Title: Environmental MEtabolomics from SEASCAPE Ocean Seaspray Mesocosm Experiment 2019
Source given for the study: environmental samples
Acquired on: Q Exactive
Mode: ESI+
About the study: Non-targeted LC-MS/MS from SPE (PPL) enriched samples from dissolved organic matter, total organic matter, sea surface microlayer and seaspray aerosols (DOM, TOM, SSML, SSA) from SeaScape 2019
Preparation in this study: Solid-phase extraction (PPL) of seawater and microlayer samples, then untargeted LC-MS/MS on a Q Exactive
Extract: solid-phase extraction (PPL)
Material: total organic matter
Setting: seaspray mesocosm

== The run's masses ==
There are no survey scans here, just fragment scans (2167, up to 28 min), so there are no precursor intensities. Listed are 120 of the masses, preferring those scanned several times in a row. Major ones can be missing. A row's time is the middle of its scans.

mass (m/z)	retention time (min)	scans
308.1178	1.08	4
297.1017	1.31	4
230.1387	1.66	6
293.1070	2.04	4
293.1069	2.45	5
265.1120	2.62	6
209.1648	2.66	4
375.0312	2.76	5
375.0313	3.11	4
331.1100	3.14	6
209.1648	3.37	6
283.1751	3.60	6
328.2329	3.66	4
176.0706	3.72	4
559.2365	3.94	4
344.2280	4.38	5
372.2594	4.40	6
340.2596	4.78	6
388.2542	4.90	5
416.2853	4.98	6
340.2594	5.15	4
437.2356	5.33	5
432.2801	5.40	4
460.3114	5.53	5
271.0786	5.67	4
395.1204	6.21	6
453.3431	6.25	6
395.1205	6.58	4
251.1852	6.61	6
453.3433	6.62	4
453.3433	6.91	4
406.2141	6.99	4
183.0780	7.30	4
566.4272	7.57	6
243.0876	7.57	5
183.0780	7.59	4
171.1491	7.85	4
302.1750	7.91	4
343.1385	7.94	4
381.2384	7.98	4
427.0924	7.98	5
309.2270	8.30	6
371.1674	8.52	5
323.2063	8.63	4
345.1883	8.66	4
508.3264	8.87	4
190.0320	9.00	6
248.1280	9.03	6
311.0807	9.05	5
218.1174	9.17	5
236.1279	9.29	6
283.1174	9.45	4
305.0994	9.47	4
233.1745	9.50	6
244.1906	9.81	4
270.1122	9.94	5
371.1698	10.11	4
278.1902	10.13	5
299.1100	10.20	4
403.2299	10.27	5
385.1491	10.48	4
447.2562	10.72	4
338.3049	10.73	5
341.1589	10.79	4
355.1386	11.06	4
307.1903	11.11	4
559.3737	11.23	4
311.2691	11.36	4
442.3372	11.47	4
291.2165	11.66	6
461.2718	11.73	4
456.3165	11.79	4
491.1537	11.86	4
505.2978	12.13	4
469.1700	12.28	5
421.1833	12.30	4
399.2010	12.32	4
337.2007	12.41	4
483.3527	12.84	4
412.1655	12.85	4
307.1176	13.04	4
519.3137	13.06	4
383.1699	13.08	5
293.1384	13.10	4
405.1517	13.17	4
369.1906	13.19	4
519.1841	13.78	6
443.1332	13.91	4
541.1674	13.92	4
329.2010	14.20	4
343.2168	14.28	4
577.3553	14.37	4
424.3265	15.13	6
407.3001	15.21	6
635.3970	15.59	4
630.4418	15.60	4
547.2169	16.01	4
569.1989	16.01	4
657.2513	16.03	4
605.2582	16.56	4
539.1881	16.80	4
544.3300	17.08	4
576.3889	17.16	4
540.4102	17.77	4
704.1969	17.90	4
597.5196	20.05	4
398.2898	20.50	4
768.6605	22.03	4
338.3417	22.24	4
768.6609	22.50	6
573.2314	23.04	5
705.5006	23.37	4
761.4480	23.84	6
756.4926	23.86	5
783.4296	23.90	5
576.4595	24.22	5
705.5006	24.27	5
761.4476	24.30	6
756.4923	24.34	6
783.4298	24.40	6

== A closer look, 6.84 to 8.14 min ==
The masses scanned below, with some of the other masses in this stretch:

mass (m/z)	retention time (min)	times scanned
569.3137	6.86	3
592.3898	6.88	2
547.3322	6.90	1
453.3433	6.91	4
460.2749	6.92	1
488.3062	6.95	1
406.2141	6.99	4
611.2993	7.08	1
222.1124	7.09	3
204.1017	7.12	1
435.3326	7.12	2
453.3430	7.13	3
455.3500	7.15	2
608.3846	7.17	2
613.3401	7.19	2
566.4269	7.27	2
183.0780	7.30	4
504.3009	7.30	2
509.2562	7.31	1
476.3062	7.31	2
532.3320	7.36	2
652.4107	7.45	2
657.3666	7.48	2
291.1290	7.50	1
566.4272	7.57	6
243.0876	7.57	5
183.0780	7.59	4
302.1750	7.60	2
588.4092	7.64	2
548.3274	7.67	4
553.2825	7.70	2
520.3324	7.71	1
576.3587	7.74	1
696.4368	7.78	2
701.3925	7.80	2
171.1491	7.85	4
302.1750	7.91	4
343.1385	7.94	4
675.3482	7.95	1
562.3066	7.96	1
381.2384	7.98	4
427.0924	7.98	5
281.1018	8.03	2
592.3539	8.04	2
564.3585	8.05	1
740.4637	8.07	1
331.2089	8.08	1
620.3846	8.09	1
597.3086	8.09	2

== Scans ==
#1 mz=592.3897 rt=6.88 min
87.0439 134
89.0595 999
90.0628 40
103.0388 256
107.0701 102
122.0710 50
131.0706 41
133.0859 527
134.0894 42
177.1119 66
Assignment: Likely formula C26H54O13 ([M+NH4]+, ion C26H58NO13+). Likely class: Organooxygen compounds.
Structure candidates for C26H54O13 [M+NH4]+, most likely first: CCOCCOCCOCCOCCOCCOCCOCCOCCOCCOCCOCCOCCO 16%; OCCOCCOCCOCCOCCOCCCCOCCOCCOCCOCCOCCOCCO 9%; none of these 75%
Peaks: 87.0439 C4H7O2+; 89.0595 C4H9O2+; 103.0388 C4H7O3+; 107.0701 C4H11O3+; 131.0706 C6H11O3+; 133.0859 C6H13O3+; 177.1119 C8H17O4+

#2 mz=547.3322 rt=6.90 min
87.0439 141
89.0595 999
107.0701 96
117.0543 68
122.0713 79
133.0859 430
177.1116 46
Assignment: Likely dodecaethylene glycol, OCCOCCOCCOCCOCCOCCOCCOCCOCCOCCOCCOCCO (C24H50O13, [M+H]+).
Structure candidates for C24H50O13 [M+H]+, most likely first: dodecaethylene glycol, OCCOCCOCCOCCOCCOCCOCCOCCOCCOCCOCCOCCO 83%; none of these 17%
Peaks: 87.0439 C4H7O2+; 89.0595 C4H9O2+; 107.0701 C4H11O3+; 117.0543 C5H9O3+; 133.0859 C6H13O3+; 177.1116 C8H17O4+

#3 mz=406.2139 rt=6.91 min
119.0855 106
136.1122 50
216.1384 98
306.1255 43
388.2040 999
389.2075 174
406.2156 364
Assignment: Likely formula C23H32ClNO3 ([M+H]+, ion C23H33ClNO3+).
Structure candidates for C23H32ClNO3 [M+H]+, most likely first: halichlorine, CC1C=CC(O)C=C(Cl)CCOC(=O)C2=CCC3CCCC4(CCCC14)N3C2 19%; none of these 81%
Peaks: 119.0855 C9H11+; 136.1122 C9H14N+; 216.1384 C14H18NO+; 306.1255 C17H21ClNO2+; 388.2040 C23H31ClNO2+; 406.2156 C23H33ClNO3+ precursor

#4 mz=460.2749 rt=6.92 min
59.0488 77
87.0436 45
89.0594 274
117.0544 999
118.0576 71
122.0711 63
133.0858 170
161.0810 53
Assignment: Likely COC(=O)COCCOCCOCCOCCOCCOCCOCCOCCO (C19H38O11, [M+NH4]+). Likely class: Carboxylic acids and derivatives.
Structure candidates for C19H38O11 [M+NH4]+, most likely first: COC(=O)COCCOCCOCCOCCOCCOCCOCCOCCO 73%; O=C(O)CCOCCOCCOCCOCCOCCOCCOCCOCCO 5%; none of these 22%
Peaks: 59.0488 C3H7O+; 87.0436 C4H7O2+; 89.0594 C4H9O2+; 117.0544 C5H9O3+; 133.0858 C6H13O3+; 161.0810 C7H13O4+

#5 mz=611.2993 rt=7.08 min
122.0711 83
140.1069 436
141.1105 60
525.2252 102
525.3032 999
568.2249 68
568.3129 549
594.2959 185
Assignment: Small ions: 140.1069 C8H14NO+, 122.0711 C6H8N3+.

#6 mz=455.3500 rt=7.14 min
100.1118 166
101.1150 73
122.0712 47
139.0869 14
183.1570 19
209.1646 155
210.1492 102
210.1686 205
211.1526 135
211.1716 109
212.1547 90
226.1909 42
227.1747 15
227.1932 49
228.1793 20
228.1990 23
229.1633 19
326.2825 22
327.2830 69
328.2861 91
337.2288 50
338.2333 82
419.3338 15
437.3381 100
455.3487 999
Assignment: Ion formula probably C24H45N4O4+. What was isolated is the M+2 isotope of that ion.

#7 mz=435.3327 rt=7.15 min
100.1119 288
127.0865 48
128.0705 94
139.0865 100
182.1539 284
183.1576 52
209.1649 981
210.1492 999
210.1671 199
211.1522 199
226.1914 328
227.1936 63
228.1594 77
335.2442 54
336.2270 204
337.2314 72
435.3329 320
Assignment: Likely formula C24H42N4O3 ([M+H]+, ion C24H43N4O3+).
Peaks: 100.1119 C6H14N+; 127.0865 C6H11N2O+; 128.0705 C6H10NO2+; 139.0865 C7H11N2O+; 182.1539 C11H20NO+; 209.1649 C12H21N2O+; 210.1492 C12H20NO2+; 226.1914 C12H24N3O+; 228.1594 C12H22NO3+; 335.2442 C18H31N4O2+; 336.2270 C18H30N3O3+; 435.3329 C24H43N4O3+ precursor

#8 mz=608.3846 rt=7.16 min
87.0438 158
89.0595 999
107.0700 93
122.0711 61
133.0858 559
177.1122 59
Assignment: Level 3: C26H54O14 | [M+NH4]+ | HO-PEG13-OH or isomer | OCCOCCOCCOCCOCCOCCOCCOCCOCCOCCOCCOCCOCCO.
Peaks: 87.0438 C4H7O2+; 89.0595 C4H9O2+; 133.0858 C6H13O3+; 177.1122 C8H17O4+

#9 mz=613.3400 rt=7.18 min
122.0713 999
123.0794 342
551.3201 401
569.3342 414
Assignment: Appears at about the same time as scan 8, and the two masses fit one molecule, C26H54O14, as [M+NH4]+ there and [M+Na]+ here. The ion is then C26H54NaO14+.

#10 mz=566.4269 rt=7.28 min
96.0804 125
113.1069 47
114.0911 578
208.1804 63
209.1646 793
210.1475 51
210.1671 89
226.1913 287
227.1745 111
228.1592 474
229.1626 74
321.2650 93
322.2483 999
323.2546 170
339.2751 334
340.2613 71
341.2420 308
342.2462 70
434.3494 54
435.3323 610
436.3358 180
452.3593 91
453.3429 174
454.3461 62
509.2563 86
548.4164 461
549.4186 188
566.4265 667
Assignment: Ion formula probably C30H56N5O5+.
Structure candidates for C30H55N5O5 [M+H]+, most likely first: O=C1CCCCCNC(=O)CCCCCNC(=O)CCCCCNC(=O)CCCCCNC(=O)CCCCCN1 11%; N#CCCCCCNC(=O)CCCCCNC(=O)CCCCCNC(=O)CCCCCNC(=O)CCCCCO (in silico) 7%; none of these 82%
Peaks: 96.0804 C6H10N+; 113.1069 C6H13N2+; 114.0911 C6H12NO+; 208.1804 C12H22N3+; 209.1646 C12H21N2O+; 226.1913 C12H24N3O+; 227.1745 C12H23N2O2+; 228.1592 C12H22NO3+; 321.2650 C18H33N4O+; 322.2483 C18H32N3O2+; 339.2751 C18H35N4O2+; 434.3494 C24H44N5O2+; 435.3323 C24H43N4O3+; 452.3593 C24H46N5O3+; 453.3429 C24H45N4O4+; 548.4164 C30H54N5O4+; 566.4265 C30H56N5O5+ precursor

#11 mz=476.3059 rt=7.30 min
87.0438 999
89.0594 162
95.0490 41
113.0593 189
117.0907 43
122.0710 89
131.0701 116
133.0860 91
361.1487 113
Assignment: Likely decaethylene glycol, OCCOCCOCCOCCOCCOCCOCCOCCOCCOCCO (C20H42O11, [M+NH4]+). Likely class: Organooxygen compounds.
Structure candidates for C20H42O11 [M+NH4]+, most likely first: decaethylene glycol, OCCOCCOCCOCCOCCOCCOCCOCCOCCOCCO 71%; COC(COCCOCCOCCOCCOCCOCCOCCOCCO)OC 3%; none of these 26%
Peaks: 87.0438 C4H7O2+; 89.0594 C4H9O2+; 95.0490 C6H7O+; 113.0593 C6H9O2+; 117.0907 C6H13O2+; 131.0701 C6H11O3+; 133.0860 C6H13O3+

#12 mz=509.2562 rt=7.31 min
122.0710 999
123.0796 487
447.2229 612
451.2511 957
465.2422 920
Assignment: Tentatively COC(=O)COCCOCCOCCOCCOCCOCCOCCOCCOCCO (C21H42O12, [M+Na]+). Likely class: Carboxylic acids and derivatives. Another ion of the same compound would help confirm this.
Peaks: 123.0796 C8H11O+; 451.2511 C19H40NaO10+

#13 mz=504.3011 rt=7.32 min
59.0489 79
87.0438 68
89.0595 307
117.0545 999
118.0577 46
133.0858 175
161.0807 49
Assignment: Comes out with scan 12, and the two masses fit one molecule, C21H42O12, as [M+Na]+ there and [M+NH4]+ here. Likely COC(=O)COCCOCCOCCOCCOCCOCCOCCOCCOCCO (C21H42O12, [M+NH4]+). Likely class: Carboxylic acids and derivatives.
Structure candidates for C21H42O12 [M+NH4]+, most likely first: COC(=O)COCCOCCOCCOCCOCCOCCOCCOCCOCCO 79%; none of these 21%
Peaks: 59.0489 C3H7O+; 87.0438 C4H7O2+; 89.0595 C4H9O2+; 117.0545 C5H9O3+; 133.0858 C6H13O3+; 161.0807 C7H13O4+

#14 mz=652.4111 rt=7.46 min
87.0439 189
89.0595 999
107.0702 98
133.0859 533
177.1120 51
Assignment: Likely HO-PEG14-OH, OCCOCCOCCOCCOCCOCCOCCOCCOCCOCCOCCOCCOCCOCCO (C28H58O15, [M+NH4]+). Likely class: Organooxygen compounds.
Structure candidates for C28H58O15 [M+NH4]+, most likely first: HO-PEG14-OH, OCCOCCOCCOCCOCCOCCOCCOCCOCCOCCOCCOCCOCCOCCO 85%; none of these 15%
Peaks: 87.0439 C4H7O2+; 89.0595 C4H9O2+; 107.0702 C4H11O3+; 133.0859 C6H13O3+; 177.1120 C8H17O4+

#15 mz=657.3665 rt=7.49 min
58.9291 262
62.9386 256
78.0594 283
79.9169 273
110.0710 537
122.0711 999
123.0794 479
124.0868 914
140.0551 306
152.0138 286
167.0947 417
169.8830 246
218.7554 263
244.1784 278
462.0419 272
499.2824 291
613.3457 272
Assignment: Appears at about the same time as scan 14, and together they fit one molecule, C28H58O15, as [M+NH4]+ there and [M+Na]+ here. The ion is then C28H58NaO15+.

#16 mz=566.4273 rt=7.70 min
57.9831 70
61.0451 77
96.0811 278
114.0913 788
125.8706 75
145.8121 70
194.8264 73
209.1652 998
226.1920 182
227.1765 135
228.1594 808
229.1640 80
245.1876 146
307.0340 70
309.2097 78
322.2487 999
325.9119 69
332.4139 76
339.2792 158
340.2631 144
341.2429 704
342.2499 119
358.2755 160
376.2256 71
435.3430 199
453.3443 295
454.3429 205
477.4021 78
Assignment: Tentatively O=C1CCCCCNC(=O)CCCCCNC(=O)CCCCCNC(=O)CCCCCNC(=O)CCCCCN1 (C30H55N5O5, [M+H]+). This scan alone may not settle the call.
Structure candidates for C30H55N5O5 [M+H]+, most likely first: O=C1CCCCCNC(=O)CCCCCNC(=O)CCCCCNC(=O)CCCCCNC(=O)CCCCCN1 53%; none of these 47%
Peaks: 96.0811 C6H10N+; 114.0913 C6H12NO+; 209.1652 C12H21N2O+; 226.1920 C12H24N3O+; 228.1594 C12H22NO3+; 245.1876 C15H23N3+•; 322.2487 C18H32N3O2+; 341.2429 C18H33N2O4+; 342.2499 C16H32N5O3+; 454.3429 C28H44N3O2+; 477.4021 C24H53N4O5+

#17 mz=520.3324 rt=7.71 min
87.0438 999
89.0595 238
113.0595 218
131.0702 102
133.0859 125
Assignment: Likely undecaethylene glycol, OCCOCCOCCOCCOCCOCCOCCOCCOCCOCCOCCO (C22H46O12, [M+NH4]+). Likely class: Organooxygen compounds.
Structure candidates for C22H46O12 [M+NH4]+, most likely first: undecaethylene glycol, OCCOCCOCCOCCOCCOCCOCCOCCOCCOCCOCCO 70%; none of these 30%
Peaks: 87.0438 C4H7O2+; 89.0595 C4H9O2+; 113.0595 C6H9O2+; 131.0702 C6H11O3+; 133.0859 C6H13O3+

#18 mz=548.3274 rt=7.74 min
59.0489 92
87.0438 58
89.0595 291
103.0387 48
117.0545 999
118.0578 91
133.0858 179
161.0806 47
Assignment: Likely COC(=O)COCCOCCOCCOCCOCCOCCOCCOCCOCCOCCO (C23H46O13, [M+NH4]+). Likely class: Carboxylic acids and derivatives.
Structure candidates for C23H46O13 [M+NH4]+, most likely first: COC(=O)COCCOCCOCCOCCOCCOCCOCCOCCOCCOCCO 72%; O=C(O)CCOCCOCCOCCOCCOCCOCCOCCOCCOCCOCCO 4%; none of these 24%
Peaks: 59.0489 C3H7O+; 87.0438 C4H7O2+; 89.0595 C4H9O2+; 103.0387 C4H7O3+; 117.0545 C5H9O3+; 133.0858 C6H13O3+; 161.0806 C7H13O4+

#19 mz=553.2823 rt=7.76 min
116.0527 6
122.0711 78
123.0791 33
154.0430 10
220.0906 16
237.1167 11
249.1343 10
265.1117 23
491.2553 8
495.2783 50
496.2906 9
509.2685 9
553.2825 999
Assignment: Comes out with scan 18, and the two masses fit one molecule, C23H46O13, as [M+NH4]+ there and [M+Na]+ here. The ion is then C23H46NaO13+.

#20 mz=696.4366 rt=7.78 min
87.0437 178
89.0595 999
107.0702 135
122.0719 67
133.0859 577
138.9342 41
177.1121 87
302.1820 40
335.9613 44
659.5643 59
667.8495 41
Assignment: Likely HO-PEG15-OH, OCCOCCOCCOCCOCCOCCOCCOCCOCCOCCOCCOCCOCCOCCOCCO (C30H62O16, [M+NH4]+).
Structure candidates for C30H62O16 [M+NH4]+, most likely first: HO-PEG15-OH, OCCOCCOCCOCCOCCOCCOCCOCCOCCOCCOCCOCCOCCOCCOCCO 85%; none of these 15%
Peaks: 87.0437 C4H7O2+; 89.0595 C4H9O2+; 107.0702 C4H11O3+; 133.0859 C6H13O3+; 177.1121 C8H17O4+

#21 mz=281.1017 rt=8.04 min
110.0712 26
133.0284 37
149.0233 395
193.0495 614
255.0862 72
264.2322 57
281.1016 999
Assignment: Ion formula probably C14H17O6+.
Structure candidates for C14H16O6 [M+H]+, most likely first: O=C1OCCOCCOCCOC(=O)c2cccc1c2 26%; O=C1OCCOCCOCCOC(=O)c2ccccc21 (in silico) 3%; none of these 71%
Peaks: 133.0284 C8H5O2+; 149.0233 C8H5O3+; 193.0495 C10H9O4+; 255.0862 C12H15O6+; 281.1016 C14H17O6+ precursor

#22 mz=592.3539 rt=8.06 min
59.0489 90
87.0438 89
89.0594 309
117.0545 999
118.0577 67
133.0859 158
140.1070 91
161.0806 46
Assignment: Likely COC(=O)COCCOCCOCCOCCOCCOCCOCCOCCOCCOCCOCCO (C25H50O14, [M+NH4]+). Likely class: Carboxylic acids and derivatives.
Structure candidates for C25H50O14 [M+NH4]+, most likely first: COC(=O)COCCOCCOCCOCCOCCOCCOCCOCCOCCOCCOCCO 72%; none of these 28%
Peaks: 59.0489 C3H7O+; 87.0438 C4H7O2+; 89.0594 C4H9O2+; 117.0545 C5H9O3+; 133.0859 C6H13O3+; 161.0806 C7H13O4+

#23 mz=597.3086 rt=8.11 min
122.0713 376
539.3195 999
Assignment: Elutes with scan 22, and the two masses fit one molecule, C25H50O14, as [M+NH4]+ there and [M+Na]+ here. So this ion is probably C25H50NaO14+.

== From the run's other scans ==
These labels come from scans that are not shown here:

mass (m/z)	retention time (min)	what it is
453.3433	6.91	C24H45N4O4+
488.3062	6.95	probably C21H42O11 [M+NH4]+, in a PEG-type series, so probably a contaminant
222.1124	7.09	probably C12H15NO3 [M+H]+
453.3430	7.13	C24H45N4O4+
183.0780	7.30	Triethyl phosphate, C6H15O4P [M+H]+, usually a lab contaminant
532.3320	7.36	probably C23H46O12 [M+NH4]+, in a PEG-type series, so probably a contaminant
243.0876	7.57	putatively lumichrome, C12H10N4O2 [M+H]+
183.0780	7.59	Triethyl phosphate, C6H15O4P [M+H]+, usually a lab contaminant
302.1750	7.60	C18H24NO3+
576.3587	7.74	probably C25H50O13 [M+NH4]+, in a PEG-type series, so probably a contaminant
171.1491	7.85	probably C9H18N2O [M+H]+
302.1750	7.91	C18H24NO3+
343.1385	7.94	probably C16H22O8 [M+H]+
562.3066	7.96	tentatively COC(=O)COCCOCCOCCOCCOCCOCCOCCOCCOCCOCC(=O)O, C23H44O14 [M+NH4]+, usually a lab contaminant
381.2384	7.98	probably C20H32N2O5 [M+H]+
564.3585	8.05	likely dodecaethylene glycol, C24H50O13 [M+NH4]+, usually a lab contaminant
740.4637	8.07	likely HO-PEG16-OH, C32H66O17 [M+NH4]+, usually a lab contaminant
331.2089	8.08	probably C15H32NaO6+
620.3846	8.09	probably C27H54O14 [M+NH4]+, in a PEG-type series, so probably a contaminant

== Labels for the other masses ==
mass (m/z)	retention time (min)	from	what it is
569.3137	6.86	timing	probably [M+Na]+ of the molecule that gives 547.3322 (likely dodecaethylene glycol), usually a lab contaminant
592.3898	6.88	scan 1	probably C26H54O13 [M+NH4]+, in a PEG-type series, so probably a contaminant
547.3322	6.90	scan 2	likely dodecaethylene glycol, C24H50O13 [M+H]+, usually a lab contaminant
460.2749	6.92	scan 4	likely COC(=O)COCCOCCOCCOCCOCCOCCOCCOCCO, C19H38O11 [M+NH4]+, usually a lab contaminant
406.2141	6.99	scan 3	probably C23H32ClNO3 [M+H]+
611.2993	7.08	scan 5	no label
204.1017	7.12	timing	probably [M+H-H2O]+ of the molecule that gives 222.1124 (C12H15NO3)
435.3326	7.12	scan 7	probably C24H42N4O3 [M+H]+
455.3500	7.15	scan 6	perhaps an isotope peak of C24H45N4O4+
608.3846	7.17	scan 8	tentatively HO-PEG13-OH or an isomer, C26H54O14 [M+NH4]+, usually a lab contaminant
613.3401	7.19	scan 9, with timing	probably [M+Na]+ of the molecule that gives 608.3846 (tentatively HO-PEG13-OH or an isomer), usually a lab contaminant
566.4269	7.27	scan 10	tentatively C30H56N5O5+
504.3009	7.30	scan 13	likely COC(=O)COCCOCCOCCOCCOCCOCCOCCOCCOCCO, C21H42O12 [M+NH4]+, usually a lab contaminant
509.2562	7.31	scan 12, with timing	probably [M+Na]+ of the molecule that gives 504.3009 (likely COC(=O)COCCOCCOCCOCCOCCOCCOCCOCCOCCO), usually a lab contaminant
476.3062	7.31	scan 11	likely decaethylene glycol, C20H42O11 [M+NH4]+, usually a lab contaminant
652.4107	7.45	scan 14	likely HO-PEG14-OH, C28H58O15 [M+NH4]+, usually a lab contaminant
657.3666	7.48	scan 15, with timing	probably [M+Na]+ of the molecule that gives 652.4107 (likely HO-PEG14-OH), usually a lab contaminant
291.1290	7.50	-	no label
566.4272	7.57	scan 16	tentatively O=C1CCCCCNC(=O)CCCCCNC(=O)CCCCCNC(=O)CCCCCNC(=O)CCCCCN1, C30H55N5O5 [M+H]+, usually a lab contaminant
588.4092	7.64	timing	probably [M+Na]+ of the molecule that gives 566.4272 (C30H55N5O5), usually a lab contaminant
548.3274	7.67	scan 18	likely COC(=O)COCCOCCOCCOCCOCCOCCOCCOCCOCCOCCO, C23H46O13 [M+NH4]+, usually a lab contaminant
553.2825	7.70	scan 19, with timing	probably [M+Na]+ of the molecule that gives 548.3274 (likely COC(=O)COCCOCCOCCOCCOCCOCCOCCOCCOCCOCCO), usually a lab contaminant
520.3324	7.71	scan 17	likely undecaethylene glycol, C22H46O12 [M+NH4]+, usually a lab contaminant
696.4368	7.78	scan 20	likely HO-PEG15-OH, C30H62O16 [M+NH4]+, usually a lab contaminant
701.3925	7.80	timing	probably [M+Na]+ of the molecule that gives 696.4368 (likely HO-PEG15-OH), usually a lab contaminant
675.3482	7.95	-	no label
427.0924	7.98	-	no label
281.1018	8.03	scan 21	tentatively C14H17O6+
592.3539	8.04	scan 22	likely COC(=O)COCCOCCOCCOCCOCCOCCOCCOCCOCCOCCOCCO, C25H50O14 [M+NH4]+, usually a lab contaminant
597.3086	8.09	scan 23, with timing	probably [M+Na]+ of the molecule that gives 592.3539 (likely COC(=O)COCCOCCOCCOCCOCCOCCOCCOCCOCCOCCOCCO), usually a lab contaminant

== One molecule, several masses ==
- At 6.90 min, 2 masses probably come from one molecule, likely dodecaethylene glycol (C24H50O13), usually a lab contaminant: 547.3322 [M+H]+ and 569.3137 [M+Na]+.
- At 7.09 min, 2 masses probably come from one molecule, C12H15NO3: 222.1124 [M+H]+ and 204.1017 [M+H-H2O]+.
- At 7.17 min, 2 masses probably come from one molecule, tentatively HO-PEG13-OH or an isomer (C26H54O14), usually a lab contaminant: 608.3846 [M+NH4]+ and 613.3401 [M+Na]+.
- At 7.30 min, 2 masses probably come from one molecule, likely COC(=O)COCCOCCOCCOCCOCCOCCOCCOCCOCCO (C21H42O12), usually a lab contaminant: 504.3009 [M+NH4]+ and 509.2562 [M+Na]+.
- At 7.45 min, 2 masses probably come from one molecule, likely HO-PEG14-OH (C28H58O15), usually a lab contaminant: 652.4107 [M+NH4]+ and 657.3666 [M+Na]+.
- At 7.57 min, 2 masses probably come from one molecule, tentatively O=C1CCCCCNC(=O)CCCCCNC(=O)CCCCCNC(=O)CCCCCNC(=O)CCCCCN1 (C30H55N5O5), usually a lab contaminant: 566.4272 [M+H]+ and 588.4092 [M+Na]+.
- At 7.67 min, 2 masses probably come from one molecule, likely COC(=O)COCCOCCOCCOCCOCCOCCOCCOCCOCCOCCO (C23H46O13), usually a lab contaminant: 548.3274 [M+NH4]+ and 553.2825 [M+Na]+.
- At 7.78 min, 2 masses probably come from one molecule, likely HO-PEG15-OH (C30H62O16), usually a lab contaminant: 696.4368 [M+NH4]+ and 701.3925 [M+Na]+.
- At 8.04 min, 2 masses probably come from one molecule, likely COC(=O)COCCOCCOCCOCCOCCOCCOCCOCCOCCOCCOCCO (C25H50O14), usually a lab contaminant: 592.3539 [M+NH4]+ and 597.3086 [M+Na]+.